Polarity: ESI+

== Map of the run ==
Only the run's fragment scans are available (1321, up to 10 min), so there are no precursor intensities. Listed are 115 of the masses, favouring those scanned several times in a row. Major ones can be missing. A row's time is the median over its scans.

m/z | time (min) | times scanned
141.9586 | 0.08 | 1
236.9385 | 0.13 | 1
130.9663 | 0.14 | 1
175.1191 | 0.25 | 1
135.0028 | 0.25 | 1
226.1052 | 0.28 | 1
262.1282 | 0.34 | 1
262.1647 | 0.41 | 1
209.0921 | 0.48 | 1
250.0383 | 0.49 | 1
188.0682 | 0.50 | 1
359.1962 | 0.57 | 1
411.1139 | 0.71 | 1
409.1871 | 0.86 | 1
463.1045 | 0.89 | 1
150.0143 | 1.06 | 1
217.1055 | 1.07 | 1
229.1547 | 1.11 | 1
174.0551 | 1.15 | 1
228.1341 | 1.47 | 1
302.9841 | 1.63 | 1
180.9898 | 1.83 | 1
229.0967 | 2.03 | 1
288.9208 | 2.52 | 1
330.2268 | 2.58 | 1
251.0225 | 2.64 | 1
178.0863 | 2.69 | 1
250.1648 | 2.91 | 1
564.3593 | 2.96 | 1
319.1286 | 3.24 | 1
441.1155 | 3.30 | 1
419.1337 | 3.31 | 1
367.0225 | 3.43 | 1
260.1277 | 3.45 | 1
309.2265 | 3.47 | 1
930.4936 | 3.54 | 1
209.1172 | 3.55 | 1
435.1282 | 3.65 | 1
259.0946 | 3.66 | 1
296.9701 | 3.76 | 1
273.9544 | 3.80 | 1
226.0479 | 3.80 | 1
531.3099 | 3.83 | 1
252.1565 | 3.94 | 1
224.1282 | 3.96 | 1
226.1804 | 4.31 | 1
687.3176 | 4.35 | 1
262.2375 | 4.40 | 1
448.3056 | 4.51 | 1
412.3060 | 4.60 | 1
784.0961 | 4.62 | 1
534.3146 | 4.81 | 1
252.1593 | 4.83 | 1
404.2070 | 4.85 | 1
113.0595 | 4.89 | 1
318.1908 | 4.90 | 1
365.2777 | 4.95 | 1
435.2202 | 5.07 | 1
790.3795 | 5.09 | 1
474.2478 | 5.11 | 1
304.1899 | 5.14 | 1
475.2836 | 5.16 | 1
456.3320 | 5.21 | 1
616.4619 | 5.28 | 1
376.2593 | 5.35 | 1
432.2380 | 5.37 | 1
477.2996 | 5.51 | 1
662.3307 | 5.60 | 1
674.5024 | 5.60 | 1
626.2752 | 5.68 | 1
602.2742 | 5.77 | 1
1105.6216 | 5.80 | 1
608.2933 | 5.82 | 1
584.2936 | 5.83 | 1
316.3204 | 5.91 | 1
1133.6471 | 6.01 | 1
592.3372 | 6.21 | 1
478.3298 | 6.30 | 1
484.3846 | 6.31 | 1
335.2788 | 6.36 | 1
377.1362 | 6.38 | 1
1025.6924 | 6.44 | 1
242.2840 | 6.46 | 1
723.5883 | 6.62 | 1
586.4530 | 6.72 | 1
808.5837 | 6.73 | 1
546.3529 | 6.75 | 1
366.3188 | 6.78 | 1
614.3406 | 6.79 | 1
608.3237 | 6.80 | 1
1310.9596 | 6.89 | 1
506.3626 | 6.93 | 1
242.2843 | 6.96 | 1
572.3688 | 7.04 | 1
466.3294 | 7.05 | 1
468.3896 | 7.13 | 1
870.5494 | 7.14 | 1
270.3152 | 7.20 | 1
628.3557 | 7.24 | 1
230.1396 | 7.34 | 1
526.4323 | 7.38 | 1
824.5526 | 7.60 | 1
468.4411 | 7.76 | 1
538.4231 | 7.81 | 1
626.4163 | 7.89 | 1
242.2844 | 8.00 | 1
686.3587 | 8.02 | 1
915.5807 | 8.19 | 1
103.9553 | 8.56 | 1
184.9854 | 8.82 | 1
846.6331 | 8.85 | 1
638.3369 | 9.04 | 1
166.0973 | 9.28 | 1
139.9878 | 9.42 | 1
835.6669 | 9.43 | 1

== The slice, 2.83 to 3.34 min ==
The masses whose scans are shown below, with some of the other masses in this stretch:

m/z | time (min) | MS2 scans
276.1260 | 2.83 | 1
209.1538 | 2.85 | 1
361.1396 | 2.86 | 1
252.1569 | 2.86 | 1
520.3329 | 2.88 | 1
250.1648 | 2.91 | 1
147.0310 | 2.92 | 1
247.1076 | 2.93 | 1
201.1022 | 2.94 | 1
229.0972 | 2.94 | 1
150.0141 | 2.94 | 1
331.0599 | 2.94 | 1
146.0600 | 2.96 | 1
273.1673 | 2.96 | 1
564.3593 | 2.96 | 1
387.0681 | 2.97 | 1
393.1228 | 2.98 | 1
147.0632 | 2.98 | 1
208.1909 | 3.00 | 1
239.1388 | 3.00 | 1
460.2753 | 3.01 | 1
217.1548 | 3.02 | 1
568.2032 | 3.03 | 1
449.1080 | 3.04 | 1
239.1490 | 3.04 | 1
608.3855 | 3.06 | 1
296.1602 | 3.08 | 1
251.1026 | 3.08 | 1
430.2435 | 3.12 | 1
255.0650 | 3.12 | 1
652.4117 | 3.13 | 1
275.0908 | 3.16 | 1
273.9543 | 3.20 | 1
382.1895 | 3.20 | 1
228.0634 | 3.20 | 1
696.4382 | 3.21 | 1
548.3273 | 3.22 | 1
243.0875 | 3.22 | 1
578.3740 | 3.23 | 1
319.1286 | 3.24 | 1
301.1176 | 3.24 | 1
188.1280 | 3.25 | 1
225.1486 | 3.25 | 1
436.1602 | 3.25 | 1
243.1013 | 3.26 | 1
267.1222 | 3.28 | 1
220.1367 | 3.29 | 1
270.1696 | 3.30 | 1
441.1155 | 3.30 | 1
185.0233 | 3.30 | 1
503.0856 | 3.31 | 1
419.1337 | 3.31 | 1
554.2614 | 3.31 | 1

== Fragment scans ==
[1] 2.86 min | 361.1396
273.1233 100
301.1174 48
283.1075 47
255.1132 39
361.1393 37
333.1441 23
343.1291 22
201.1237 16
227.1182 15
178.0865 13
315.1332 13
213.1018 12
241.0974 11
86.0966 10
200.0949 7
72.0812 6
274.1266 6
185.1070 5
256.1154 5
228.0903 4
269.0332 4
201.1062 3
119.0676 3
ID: Ion C18H21N2O6+, likely [M+H]+ of C18H20N2O6; structure open.
Possible structures for C18H20N2O6 [M+H]+ (probability): CC1=C(CCC(=O)O)C(=Cc2[nH]c(C=O)c(C)c2CCC(=O)O)NC1=O (in silico), p=0.09; Cc1c(-c2[nH]c(C=O)c(CCC(=O)O)c2C)[nH]c(C=O)c1CCC(=O)O (in silico), p=0.03; Cc1c(C=O)[nH]c(-c2[nH]c(C=O)c(C)c2CCC(=O)O)c1CCC(=O)O (in silico), p=0.03; something else, p=0.85

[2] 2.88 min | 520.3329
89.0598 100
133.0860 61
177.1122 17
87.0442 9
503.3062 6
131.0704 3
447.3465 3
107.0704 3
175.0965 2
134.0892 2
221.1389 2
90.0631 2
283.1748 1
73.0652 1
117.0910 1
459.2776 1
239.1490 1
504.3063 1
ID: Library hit: undecaethylene glycol; C22H46O12; [M+NH4]+; OCCOCCOCCOCCOCCOCCOCCOCCOCCOCCOCCO. Compound class: Organic oxygen compounds / Organooxygen compounds.

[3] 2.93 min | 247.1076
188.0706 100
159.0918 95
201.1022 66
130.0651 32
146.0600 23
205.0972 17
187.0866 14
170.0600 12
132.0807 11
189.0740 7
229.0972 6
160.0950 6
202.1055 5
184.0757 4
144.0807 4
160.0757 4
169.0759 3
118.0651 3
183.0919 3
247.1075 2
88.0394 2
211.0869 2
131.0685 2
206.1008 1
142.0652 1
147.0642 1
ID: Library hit: N-Acetyltryptophan; C13H14N2O3; [M+H]+; CC(=O)NC(Cc1c[nH]c2ccccc12)C(=O)O. Class: Organic acids and derivatives / Carboxylic acids and derivatives.

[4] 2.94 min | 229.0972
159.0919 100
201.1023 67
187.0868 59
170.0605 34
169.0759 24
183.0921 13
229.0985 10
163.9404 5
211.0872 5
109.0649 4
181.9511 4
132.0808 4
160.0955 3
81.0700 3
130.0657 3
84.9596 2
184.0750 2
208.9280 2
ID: Appears at about the same time as scan 3, and together they fit one molecule, C13H14N2O3, as [M+H]+ there and [M+H-H2O]+ here. So this ion is probably C13H13N2O2+.

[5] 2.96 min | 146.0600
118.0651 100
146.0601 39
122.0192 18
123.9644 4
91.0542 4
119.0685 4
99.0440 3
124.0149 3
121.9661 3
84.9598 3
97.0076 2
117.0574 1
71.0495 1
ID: Ion formula C9H8NO+; adduct and structure open. Likely class: Indoles and derivatives.

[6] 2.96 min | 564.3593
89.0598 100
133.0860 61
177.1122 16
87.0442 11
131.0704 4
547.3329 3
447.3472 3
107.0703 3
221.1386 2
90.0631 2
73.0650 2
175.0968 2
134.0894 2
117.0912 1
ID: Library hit: dodecaethylene glycol; C24H50O13; [M+NH4]+; C(COCCO)OCCOCCOCCOCCOCCOCCOCCOCCOCCOCCO. Class: Organic oxygen compounds > Organooxygen compounds.

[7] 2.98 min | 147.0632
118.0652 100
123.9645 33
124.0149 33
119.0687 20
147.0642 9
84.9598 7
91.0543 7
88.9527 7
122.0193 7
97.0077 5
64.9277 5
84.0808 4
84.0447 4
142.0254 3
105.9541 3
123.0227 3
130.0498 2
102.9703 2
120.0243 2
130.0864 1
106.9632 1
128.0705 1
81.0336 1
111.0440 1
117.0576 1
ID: Not annotated.

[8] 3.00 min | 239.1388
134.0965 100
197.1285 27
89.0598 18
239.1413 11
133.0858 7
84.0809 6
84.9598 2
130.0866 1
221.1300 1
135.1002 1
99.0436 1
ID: Best ion formula, uncertain: C12H19N2O3+. Likely class: Carboxylic acids and derivatives.
Possible structures for C12H18N2O3 [M+H]+ (probability): CC(=O)NC(CCCCn1cccc1)C(=O)O (in silico), p=0.17; something else, p=0.83

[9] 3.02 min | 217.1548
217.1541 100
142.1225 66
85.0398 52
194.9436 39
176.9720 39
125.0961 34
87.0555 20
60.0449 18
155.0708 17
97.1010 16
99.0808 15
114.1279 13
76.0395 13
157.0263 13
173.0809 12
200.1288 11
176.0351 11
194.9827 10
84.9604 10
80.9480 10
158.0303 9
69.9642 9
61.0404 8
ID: Ion formula C10H21N2O3+; adduct and structure open. Likely class: Carboxylic acids and derivatives.

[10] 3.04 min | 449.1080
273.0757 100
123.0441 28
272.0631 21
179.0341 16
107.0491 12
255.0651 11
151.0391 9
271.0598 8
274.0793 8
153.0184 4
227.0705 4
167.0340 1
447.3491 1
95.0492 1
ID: Ion formula C21H21O11+; adduct and structure open.

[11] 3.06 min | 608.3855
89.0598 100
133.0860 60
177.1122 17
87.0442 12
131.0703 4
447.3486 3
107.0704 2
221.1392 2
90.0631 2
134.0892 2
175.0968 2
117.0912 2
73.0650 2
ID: [M+NH4]+ of C26H54O14. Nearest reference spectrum HO-PEG13-OH, OCCOCCOCCOCCOCCOCCOCCOCCOCCOCCOCCOCCOCCO; the fit is partial, so an isomer is as likely.

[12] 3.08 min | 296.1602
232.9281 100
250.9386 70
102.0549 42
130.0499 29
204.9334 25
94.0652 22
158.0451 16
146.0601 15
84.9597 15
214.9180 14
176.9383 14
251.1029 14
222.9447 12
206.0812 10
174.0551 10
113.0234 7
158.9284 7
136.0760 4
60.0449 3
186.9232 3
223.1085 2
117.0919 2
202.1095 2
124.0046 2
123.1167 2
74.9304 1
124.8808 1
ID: Likely inorganic or metal-containing ion.

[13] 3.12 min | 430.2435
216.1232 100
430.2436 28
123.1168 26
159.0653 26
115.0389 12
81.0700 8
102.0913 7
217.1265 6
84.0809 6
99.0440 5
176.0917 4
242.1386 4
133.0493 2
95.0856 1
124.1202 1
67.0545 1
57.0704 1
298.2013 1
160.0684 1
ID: Ion formula C21H36NO8+; adduct and structure open. Likely class: Carboxylic acids and derivatives.

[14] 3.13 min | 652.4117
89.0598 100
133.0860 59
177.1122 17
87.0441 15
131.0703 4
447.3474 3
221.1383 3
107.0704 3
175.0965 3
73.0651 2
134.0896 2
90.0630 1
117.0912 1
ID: Tentative: HO-PEG14-OH (C28H58O15, [M+NH4]+), OCCOCCOCCOCCOCCOCCOCCOCCOCCOCCOCCOCCOCCOCCO, or a close isomer.

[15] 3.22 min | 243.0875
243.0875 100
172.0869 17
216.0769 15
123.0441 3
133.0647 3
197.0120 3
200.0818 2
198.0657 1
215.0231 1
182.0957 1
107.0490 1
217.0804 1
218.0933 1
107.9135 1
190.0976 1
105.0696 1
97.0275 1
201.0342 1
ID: Formula C12H10N4O2, ion [M+H]+. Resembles lumichrome (Cc1cc2nc3nc(O)nc(O)c3nc2cc1C) but not peak for peak; possibly an isomer. Class: Organoheterocyclic compounds / Pteridines and derivatives.

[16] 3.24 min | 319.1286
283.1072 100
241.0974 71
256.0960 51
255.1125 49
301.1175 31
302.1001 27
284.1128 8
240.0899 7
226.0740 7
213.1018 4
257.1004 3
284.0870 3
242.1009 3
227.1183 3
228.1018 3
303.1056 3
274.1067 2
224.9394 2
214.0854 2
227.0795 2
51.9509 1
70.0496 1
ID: Ion C16H19N2O5+, likely [M+H]+ of C16H18N2O5; structure open.
Possible structures for C16H18N2O5 [M+H]+ (probability): C=CC1=C(C)C(=O)NC1=CC1(O)NC(=O)C(CCC(=O)O)=C1C, p=0.16; C=CC1=C(C)C(=O)NC1(O)C=C1NC(=O)C(CCC(=O)O)=C1C, p=0.15; C=CC1=C(C)C(O)(C=C2NC(=O)C(CCC(=O)O)=C2C)NC1=O, p=0.12; C=CC1=C(C)C(=CC2(O)NC(=O)C(CCC(=O)O)=C2C)NC1=O, p=0.12; something else, p=0.45

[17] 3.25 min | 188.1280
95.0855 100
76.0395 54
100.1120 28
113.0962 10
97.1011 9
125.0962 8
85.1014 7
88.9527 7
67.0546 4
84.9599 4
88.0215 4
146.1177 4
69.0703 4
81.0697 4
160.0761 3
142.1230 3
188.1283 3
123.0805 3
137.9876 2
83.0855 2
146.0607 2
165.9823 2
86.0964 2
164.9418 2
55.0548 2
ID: Ion C9H18NO3+, likely [M+H]+ of C9H17NO3; structure open. Likely class: Carboxylic acids and derivatives.
Possible structures for C9H17NO3 [M+H]+ (probability): N-Heptanoylglycine, CCCCCCC(=O)NCC(=O)O, p=0.46; 4-methylhexanoylglycine, CCC(C)CCC(=O)NCC(=O)O, p=0.14; CC(C)CCCC(=O)NCC(=O)O (in silico), p=0.04; something else, p=0.36

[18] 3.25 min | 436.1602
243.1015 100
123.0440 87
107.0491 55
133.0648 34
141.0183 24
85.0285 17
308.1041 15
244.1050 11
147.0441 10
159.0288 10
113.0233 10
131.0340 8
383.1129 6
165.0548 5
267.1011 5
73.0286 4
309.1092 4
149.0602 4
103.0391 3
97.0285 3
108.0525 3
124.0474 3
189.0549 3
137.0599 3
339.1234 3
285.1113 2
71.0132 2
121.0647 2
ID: Ion C21H26NO9+, likely [M+NH4]+ of C21H22O9; structure open.
Possible structures for C21H22O9 [M+NH4]+ (probability): Equol 7-O-glucuronide, O=C(O)C1OC(Oc2ccc3c(c2)OCC(c2ccc(O)cc2)C3)C(O)C(O)C1O, p=0.27; Equol 4'-O-glucuronide, O=C(O)C1OC(Oc2ccc(C3COc4cc(O)ccc4C3)cc2)C(O)C(O)C1O, p=0.09; something else, p=0.64

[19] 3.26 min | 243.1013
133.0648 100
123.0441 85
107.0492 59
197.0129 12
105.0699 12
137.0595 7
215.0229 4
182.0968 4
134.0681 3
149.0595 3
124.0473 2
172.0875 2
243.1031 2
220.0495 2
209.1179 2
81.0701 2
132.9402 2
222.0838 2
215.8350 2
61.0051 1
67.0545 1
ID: [M+H]+ of Equol (C15H14O3); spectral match. Oc1ccc(C2COc3cc(O)ccc3C2)cc1

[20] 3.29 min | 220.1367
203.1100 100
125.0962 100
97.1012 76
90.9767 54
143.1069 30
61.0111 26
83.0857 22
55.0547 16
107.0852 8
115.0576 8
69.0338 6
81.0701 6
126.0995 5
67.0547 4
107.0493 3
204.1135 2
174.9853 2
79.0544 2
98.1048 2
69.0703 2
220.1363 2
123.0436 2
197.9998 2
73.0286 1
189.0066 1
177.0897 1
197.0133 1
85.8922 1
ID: Ion formula C10H22NO2S+; adduct and structure open. Likely class: Lactones.

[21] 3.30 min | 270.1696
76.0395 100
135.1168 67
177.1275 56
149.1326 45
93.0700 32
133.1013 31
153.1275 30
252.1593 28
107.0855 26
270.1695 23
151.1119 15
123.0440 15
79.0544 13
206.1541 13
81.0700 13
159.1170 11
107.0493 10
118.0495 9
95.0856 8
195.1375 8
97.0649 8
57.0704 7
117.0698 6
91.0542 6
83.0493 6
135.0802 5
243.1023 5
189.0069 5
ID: Ion C14H24NO4+, likely [M+H]+ of C14H23NO4; structure open. Likely class: Carboxylic acids and derivatives.
Possible structures for C14H23NO4 [M+H]+ (probability): CCCCCC1C(=O)CCC1CC(=O)NCC(=O)O (in silico), p=0.12; something else, p=0.88

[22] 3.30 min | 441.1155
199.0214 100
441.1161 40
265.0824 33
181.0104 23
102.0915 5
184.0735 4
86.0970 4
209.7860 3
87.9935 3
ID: Appears at about the same time as scan 18, and the two masses fit one molecule, C21H22O9, as [M+NH4]+ there and [M+Na]+ here. That would make the ion C21H22NaO9+.
Possible structures for C21H22O9 [M+Na]+ (probability): Equol 4'-O-glucuronide, O=C(O)C1OC(Oc2ccc(C3COc4cc(O)ccc4C3)cc2)C(O)C(O)C1O, p=0.12; Equol 7-O-glucuronide, O=C(O)C1OC(Oc2ccc3c(c2)OCC(c2ccc(O)cc2)C3)C(O)C(O)C1O, p=0.10; something else, p=0.78

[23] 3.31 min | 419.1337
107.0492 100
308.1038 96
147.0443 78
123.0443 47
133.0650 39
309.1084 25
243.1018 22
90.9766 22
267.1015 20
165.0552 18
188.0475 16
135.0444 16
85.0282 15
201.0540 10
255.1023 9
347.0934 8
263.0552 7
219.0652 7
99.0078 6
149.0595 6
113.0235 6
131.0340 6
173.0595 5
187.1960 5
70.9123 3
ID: Appears at about the same time as scan 18, and the two masses fit one molecule, C21H22O9, as [M+NH4]+ there and [M+H]+ here. The ion is then C21H23O9+.
Possible structures for C21H22O9 [M+H]+ (probability): Equol 7-O-glucuronide, O=C(O)C1OC(Oc2ccc3c(c2)OCC(c2ccc(O)cc2)C3)C(O)C(O)C1O, p=0.48; Equol 4'-O-glucuronide, O=C(O)C1OC(Oc2ccc(C3COc4cc(O)ccc4C3)cc2)C(O)C(O)C1O, p=0.11; something else, p=0.41

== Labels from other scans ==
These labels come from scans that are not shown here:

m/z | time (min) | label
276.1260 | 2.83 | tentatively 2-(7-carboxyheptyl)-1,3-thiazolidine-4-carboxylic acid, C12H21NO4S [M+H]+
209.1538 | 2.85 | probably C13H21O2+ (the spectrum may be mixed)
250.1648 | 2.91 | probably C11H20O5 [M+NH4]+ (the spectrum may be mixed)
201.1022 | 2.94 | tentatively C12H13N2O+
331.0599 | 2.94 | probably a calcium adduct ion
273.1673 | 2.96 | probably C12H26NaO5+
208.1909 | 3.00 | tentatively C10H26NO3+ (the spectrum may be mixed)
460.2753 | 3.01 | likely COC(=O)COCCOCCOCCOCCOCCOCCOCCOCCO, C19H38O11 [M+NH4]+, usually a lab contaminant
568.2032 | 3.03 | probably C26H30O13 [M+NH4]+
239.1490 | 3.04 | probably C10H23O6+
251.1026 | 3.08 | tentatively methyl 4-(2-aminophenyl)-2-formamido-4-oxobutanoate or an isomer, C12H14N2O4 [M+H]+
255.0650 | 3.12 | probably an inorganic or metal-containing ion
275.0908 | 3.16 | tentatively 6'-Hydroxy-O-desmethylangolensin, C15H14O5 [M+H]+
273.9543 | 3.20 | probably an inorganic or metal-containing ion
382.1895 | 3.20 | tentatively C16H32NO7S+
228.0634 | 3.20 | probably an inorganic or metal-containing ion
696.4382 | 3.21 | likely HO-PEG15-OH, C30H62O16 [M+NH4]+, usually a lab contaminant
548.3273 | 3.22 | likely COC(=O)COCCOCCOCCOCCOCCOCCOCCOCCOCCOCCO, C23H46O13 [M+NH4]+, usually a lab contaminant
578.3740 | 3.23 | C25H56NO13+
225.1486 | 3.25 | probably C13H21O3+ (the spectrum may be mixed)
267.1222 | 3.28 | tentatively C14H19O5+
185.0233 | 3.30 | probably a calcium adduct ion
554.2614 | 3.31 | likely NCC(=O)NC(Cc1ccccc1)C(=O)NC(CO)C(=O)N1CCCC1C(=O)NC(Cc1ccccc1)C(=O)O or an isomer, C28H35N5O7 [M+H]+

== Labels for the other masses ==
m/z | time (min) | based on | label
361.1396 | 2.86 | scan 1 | probably C18H20N2O6 [M+H]+
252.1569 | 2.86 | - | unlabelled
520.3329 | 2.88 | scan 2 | putatively undecaethylene glycol, C22H46O12 [M+NH4]+, usually a lab contaminant
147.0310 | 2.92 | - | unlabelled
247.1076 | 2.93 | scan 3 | putatively N-Acetyltryptophan, C13H14N2O3 [M+H]+
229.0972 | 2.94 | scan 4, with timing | probably [M+H-H2O]+ of the molecule that gives 247.1076 (putatively N-Acetyltryptophan)
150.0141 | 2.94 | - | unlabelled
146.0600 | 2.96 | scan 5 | C9H8NO+
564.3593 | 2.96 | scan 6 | putatively dodecaethylene glycol, C24H50O13 [M+NH4]+, usually a lab contaminant
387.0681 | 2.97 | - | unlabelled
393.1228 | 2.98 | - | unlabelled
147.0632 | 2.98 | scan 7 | unlabelled
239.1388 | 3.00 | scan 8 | tentatively C12H19N2O3+
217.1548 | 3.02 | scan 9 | C10H21N2O3+
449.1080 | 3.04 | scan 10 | C21H21O11+
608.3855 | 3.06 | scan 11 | tentatively HO-PEG13-OH or an isomer, C26H54O14 [M+NH4]+, usually a lab contaminant
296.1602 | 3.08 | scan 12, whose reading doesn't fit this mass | unlabelled
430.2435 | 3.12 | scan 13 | C21H36NO8+
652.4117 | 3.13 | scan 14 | tentatively HO-PEG14-OH or an isomer, C28H58O15 [M+NH4]+, usually a lab contaminant
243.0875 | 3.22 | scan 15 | tentatively lumichrome or an isomer, C12H10N4O2 [M+H]+
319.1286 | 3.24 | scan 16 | probably C16H18N2O5 [M+H]+
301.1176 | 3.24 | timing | probably [M+H-H2O]+ of the molecule that gives 319.1286 (C16H18N2O5)
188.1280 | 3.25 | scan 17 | probably C9H17NO3 [M+H]+
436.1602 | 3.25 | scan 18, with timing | probably [M+NH4]+ of the molecule that gives 419.1337 (C21H22O9)
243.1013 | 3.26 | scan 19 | putatively Equol, C15H14O3 [M+H]+
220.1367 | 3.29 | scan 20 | C10H22NO2S+
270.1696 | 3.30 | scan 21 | probably C14H23NO4 [M+H]+
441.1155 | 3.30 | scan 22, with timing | probably [M+Na]+ of the molecule that gives 419.1337 (C21H22O9)
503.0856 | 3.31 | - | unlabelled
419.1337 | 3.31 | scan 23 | probably C21H22O9 [M+H]+

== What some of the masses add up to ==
- At 2.93 min, 2 masses probably come from one molecule, putatively N-Acetyltryptophan (C13H14N2O3): 247.1076 [M+H]+ and 229.0972 [M+H-H2O]+.
- At 3.24 min, 2 masses probably come from one molecule, C16H18N2O5: 319.1286 [M+H]+ and 301.1176 [M+H-H2O]+.
- At 3.31 min, 3 masses probably come from one molecule, C21H22O9: 419.1337 [M+H]+, 441.1155 [M+Na]+ and 436.1602 [M+NH4]+.